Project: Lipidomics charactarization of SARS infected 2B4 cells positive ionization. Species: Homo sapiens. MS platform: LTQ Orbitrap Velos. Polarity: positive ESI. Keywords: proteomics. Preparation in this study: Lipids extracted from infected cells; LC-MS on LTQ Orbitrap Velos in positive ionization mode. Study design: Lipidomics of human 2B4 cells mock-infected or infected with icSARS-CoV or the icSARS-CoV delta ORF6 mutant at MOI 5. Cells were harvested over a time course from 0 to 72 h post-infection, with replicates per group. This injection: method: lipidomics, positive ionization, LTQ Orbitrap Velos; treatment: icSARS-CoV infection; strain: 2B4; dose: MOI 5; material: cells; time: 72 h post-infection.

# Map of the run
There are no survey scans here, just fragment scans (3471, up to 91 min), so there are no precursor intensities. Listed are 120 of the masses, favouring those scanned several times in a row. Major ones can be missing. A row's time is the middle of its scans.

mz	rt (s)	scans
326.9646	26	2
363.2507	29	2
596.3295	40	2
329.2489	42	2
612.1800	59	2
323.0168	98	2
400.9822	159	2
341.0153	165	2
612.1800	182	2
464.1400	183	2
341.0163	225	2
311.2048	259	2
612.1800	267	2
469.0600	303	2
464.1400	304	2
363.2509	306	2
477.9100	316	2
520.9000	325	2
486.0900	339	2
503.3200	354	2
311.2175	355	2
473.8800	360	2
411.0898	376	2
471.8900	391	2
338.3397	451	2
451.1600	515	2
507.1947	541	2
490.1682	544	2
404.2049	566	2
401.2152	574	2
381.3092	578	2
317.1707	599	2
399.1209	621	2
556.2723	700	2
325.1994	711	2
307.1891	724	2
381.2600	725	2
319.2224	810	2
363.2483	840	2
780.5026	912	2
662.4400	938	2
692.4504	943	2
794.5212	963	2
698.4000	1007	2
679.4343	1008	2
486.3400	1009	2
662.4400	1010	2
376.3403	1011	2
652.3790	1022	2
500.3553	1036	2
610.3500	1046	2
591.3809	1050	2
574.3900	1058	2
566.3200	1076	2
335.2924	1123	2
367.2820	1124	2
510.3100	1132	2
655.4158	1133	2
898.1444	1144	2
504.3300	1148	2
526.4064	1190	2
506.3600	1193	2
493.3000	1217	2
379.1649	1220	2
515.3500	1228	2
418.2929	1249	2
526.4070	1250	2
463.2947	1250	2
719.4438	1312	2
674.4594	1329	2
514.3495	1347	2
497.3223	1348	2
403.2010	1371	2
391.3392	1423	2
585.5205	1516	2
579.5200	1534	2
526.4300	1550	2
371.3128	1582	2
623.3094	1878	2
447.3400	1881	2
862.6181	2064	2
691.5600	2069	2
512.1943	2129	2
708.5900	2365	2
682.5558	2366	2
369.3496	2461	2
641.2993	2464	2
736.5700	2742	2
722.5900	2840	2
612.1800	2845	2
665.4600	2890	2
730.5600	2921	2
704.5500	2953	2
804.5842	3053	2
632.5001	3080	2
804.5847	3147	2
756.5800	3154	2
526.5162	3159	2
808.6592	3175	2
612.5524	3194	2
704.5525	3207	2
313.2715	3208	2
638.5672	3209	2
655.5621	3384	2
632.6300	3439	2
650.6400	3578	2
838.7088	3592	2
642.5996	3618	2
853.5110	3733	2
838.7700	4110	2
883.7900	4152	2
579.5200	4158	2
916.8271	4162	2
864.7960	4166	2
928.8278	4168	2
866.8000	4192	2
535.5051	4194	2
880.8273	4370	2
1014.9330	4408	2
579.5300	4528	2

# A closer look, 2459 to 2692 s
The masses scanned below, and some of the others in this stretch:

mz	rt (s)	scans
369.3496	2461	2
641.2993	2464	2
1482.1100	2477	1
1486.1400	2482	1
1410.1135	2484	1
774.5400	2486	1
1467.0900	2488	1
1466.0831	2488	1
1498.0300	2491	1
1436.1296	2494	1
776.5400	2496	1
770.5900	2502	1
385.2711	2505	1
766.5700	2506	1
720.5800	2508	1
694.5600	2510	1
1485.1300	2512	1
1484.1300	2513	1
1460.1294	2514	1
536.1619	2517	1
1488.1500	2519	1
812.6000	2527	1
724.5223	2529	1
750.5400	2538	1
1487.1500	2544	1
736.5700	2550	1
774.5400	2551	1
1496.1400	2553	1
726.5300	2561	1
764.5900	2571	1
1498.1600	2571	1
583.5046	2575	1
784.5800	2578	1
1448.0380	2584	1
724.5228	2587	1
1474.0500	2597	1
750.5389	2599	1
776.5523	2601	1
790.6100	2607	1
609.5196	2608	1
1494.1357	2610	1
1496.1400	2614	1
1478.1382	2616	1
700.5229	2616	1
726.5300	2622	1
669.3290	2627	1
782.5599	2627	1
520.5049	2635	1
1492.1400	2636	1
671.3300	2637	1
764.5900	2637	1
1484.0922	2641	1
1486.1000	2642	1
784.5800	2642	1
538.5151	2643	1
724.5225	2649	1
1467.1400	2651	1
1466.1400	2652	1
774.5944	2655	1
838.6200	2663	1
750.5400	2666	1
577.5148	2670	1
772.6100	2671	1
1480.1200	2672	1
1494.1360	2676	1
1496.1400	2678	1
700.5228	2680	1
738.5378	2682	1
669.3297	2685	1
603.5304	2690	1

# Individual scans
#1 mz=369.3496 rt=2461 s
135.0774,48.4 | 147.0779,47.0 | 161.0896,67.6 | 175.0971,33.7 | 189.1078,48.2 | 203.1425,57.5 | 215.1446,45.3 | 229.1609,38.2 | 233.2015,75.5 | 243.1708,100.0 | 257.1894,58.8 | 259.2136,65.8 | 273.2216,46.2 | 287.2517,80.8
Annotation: Composition C27H45+; not identified further. This scan alone may not settle the call. Much of the strong signal is not assigned to this ion.

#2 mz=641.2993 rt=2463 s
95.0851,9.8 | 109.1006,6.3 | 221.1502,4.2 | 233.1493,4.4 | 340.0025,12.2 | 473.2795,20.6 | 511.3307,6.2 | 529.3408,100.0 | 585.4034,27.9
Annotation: Low-mass fragments fit 109.1006 C8H13+, 95.0851 C7H11+. Formula: undetermined. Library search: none.

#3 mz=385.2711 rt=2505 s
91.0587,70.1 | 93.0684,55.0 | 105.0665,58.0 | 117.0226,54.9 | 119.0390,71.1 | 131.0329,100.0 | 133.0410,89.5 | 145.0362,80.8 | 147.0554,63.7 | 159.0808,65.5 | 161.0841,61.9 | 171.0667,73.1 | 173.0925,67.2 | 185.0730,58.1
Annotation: Ion formula probably C25H37O3+. This scan alone may not settle the call. Much of the strong signal is not assigned to this ion.

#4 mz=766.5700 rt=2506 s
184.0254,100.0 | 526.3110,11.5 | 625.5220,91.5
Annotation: Composition C44H81NO7P+; not identified further.

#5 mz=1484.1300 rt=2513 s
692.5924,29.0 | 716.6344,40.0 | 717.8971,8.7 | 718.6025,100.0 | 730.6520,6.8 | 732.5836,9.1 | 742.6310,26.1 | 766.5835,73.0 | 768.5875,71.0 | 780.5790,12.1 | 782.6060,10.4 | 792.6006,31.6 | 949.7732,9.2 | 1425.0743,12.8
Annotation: Ion formula probably C84H161N2O14P2+. Another ion of the same compound would help confirm this. Much of the strong signal is not assigned to this ion.

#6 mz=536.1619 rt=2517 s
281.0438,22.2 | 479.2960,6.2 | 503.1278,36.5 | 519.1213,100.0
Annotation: Reads as siloxane background ion. This scan alone may not settle the call. Confidence 0.93.

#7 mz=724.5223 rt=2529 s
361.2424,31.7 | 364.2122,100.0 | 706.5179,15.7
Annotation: Composition C41H75NO7P+; not identified further. This scan alone may not settle the call.

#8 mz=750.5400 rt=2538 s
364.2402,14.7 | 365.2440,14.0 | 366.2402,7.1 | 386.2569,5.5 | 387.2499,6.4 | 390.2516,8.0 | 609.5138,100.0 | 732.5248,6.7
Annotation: Ion formula probably C43H77NO7P+. Confidence 0.82. Class: Glycerophospholipids.
Peak formulas, by exact mass:
  366.2402 = C24H32NO2+

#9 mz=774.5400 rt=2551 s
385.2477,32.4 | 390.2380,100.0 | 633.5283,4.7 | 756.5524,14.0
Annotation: Ion formula probably C45H77NO7P+. This scan alone may not settle the call. Confidence 0.70.
Peak formulas, by exact mass:
  390.2380 = C19H37NO5P+
  385.2477 = C21H38O4P+

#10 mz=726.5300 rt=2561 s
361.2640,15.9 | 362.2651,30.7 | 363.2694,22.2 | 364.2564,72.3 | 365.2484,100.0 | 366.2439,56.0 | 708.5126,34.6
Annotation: Composition C41H75NO7P+; not identified further. What was isolated is the M+2 isotope of that ion.

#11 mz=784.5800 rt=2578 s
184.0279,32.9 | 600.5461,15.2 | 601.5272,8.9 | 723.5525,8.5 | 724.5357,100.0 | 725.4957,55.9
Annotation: Likely formula C44H82NO8P ([M+H]+, ion C44H83NO8P+). This scan alone may not settle the call. Confidence 0.76.
Peak formulas, by exact mass:
  724.5357 = C42H77O7P+•
  601.5272 = C36H74O4P+
  184.0279 = C8H9O3P+•

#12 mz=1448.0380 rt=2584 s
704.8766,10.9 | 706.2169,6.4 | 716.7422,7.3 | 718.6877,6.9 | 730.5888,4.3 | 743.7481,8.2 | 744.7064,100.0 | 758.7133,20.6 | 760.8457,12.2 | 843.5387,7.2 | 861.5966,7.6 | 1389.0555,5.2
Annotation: Ion formula probably C82H149N2O14P2+. Another ion of the same compound would help confirm this. Much of the strong signal is not assigned to this ion.

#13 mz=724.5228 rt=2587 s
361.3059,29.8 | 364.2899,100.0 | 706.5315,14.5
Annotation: Ion formula probably C41H75NO7P+. This scan alone may not settle the call.

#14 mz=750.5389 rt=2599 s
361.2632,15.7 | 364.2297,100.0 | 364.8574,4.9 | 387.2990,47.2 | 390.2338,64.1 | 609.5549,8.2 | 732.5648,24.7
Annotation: Probably PE 38:4, C43H78NO8P, as [M+H-H2O]+. Confidence 0.74.
Peak formulas, by exact mass:
  609.5549 = C42H73O2+
  387.2990 = C22H44O3P+

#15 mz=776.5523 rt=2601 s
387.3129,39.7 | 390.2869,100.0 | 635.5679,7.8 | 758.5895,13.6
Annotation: Ion formula probably C45H79NO7P+. This scan alone may not settle the call. Confidence 0.62.
Peak formulas, by exact mass:
  387.3129 = C25H41NO2+•

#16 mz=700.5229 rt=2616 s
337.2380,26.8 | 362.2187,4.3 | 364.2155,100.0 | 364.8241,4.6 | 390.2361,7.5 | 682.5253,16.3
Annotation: Ion formula probably C39H75NO7P+. This scan alone may not settle the call. Confidence 0.70.
Peak formulas, by exact mass:
  337.2380 = C23H31NO+•

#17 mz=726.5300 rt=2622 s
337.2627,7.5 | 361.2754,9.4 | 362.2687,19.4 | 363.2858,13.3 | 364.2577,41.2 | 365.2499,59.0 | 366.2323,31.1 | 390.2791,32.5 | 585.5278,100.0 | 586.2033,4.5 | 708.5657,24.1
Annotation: Ion formula probably C41H75NO7P+. What was isolated is the M+2 isotope of that ion.

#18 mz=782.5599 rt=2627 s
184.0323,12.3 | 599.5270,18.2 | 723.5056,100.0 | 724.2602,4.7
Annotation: Ion formula probably C42H82NNaO8P+. This scan alone may not settle the call. Much of the strong signal is not assigned to this ion.

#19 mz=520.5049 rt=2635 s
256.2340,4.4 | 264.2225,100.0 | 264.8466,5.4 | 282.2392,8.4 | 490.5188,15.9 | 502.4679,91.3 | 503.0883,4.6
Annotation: Composition C34H66NO2+; not identified further. This scan alone may not settle the call. Much of the strong signal is not assigned to this ion.

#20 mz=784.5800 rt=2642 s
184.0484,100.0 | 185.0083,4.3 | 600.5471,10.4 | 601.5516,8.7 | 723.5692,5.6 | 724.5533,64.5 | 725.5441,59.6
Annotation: Likely formula C44H82NO8P ([M+H]+, ion C44H83NO8P+). This scan alone may not settle the call. Confidence 0.74.
Peak formulas, by exact mass:
  725.5441 = C42H78O7P+
  601.5516 = C40H73O3+

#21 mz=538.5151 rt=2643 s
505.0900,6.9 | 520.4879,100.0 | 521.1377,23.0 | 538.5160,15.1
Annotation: Ion formula probably C34H68NO3+. This scan alone may not settle the call.

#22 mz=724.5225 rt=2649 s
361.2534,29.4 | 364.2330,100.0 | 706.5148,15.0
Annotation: Ion formula probably C41H75NO7P+. This scan alone may not settle the call.

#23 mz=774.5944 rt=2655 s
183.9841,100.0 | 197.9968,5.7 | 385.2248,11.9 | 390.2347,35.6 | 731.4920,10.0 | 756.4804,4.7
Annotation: Ion formula probably C43H85NO8P+. This scan alone may not settle the call. Much of the strong signal is not assigned to this ion.

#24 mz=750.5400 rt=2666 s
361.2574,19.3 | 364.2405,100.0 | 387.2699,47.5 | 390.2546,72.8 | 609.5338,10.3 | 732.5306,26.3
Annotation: Ion formula probably C43H77NO7P+. This scan alone may not settle the call.

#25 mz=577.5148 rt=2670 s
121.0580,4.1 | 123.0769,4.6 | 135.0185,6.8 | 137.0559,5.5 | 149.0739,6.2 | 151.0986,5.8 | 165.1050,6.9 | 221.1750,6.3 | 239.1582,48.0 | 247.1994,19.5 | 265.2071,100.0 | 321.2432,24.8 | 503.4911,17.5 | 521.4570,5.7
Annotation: Composition C37H69O4+; not identified further. This scan alone may not settle the call.

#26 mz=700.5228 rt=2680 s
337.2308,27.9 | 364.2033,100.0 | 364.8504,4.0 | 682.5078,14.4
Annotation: Ion formula probably C39H75NO7P+. This scan alone may not settle the call.

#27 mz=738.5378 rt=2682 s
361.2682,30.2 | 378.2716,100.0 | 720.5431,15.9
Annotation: Ion formula probably C42H77NO7P+.

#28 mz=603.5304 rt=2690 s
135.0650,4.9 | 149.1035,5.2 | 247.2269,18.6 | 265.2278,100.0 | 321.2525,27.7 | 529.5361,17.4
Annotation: Composition C39H71O4+; not identified further. This scan alone may not settle the call.

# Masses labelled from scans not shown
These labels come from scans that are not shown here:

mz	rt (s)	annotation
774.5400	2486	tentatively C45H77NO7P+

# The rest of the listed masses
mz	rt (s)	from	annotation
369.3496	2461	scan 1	probably C27H45+ (the spectrum may be mixed)
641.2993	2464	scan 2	unknown
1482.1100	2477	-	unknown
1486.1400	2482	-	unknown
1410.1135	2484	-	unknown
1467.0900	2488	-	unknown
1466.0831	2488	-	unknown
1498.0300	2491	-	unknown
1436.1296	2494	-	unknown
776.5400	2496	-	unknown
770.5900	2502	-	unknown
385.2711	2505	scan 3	tentatively C25H37O3+ (the spectrum may be mixed)
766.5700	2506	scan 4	probably C44H81NO7P+
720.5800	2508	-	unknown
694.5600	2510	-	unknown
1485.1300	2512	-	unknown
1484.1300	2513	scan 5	tentatively C84H161N2O14P2+ (the spectrum may be mixed)
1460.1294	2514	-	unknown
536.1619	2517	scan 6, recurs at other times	probably a siloxane background ion (perhaps background, or a peak's tail)
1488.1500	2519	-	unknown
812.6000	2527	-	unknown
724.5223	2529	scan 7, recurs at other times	probably C41H75NO7P+ (perhaps background, or a peak's tail)
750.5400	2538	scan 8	tentatively C43H77NO7P+
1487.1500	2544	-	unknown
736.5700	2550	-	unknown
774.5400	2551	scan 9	tentatively C45H77NO7P+
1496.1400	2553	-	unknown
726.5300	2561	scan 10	perhaps an isotope peak of C41H75NO7P+
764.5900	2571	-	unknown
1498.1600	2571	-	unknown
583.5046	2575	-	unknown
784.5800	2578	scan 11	probably C44H82NO8P [M+H]+
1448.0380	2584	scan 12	tentatively C82H149N2O14P2+ (the spectrum may be mixed)
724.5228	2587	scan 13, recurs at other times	tentatively C41H75NO7P+ (perhaps background, or a peak's tail)
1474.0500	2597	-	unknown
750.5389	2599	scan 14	likely PE 38:4, C43H78NO8P [M+H-H2O]+
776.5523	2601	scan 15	tentatively C45H79NO7P+
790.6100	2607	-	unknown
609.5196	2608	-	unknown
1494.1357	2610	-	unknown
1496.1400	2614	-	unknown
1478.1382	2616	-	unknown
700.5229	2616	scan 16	tentatively C39H75NO7P+
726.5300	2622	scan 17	perhaps an isotope peak of C41H75NO7P+
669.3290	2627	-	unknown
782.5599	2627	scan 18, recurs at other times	tentatively C42H82NNaO8P+ (the spectrum may be mixed) (perhaps background, or a peak's tail)
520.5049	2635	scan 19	probably C34H66NO2+ (the spectrum may be mixed)
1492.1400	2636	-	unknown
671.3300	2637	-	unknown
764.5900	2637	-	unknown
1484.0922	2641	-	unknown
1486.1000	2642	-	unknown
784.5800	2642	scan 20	probably C44H82NO8P [M+H]+
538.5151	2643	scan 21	tentatively C34H68NO3+
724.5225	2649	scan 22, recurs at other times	tentatively C41H75NO7P+ (perhaps background, or a peak's tail)
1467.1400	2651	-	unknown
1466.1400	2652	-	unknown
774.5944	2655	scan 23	tentatively C43H85NO8P+ (the spectrum may be mixed)
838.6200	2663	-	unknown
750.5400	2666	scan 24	tentatively C43H77NO7P+
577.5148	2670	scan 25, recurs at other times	probably C37H69O4+ (perhaps background, or a peak's tail)
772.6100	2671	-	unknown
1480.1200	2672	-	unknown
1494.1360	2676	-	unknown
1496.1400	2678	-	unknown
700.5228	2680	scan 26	tentatively C39H75NO7P+
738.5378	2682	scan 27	tentatively C42H77NO7P+
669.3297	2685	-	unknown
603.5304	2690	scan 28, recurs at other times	probably C39H71O4+ (perhaps background, or a peak's tail)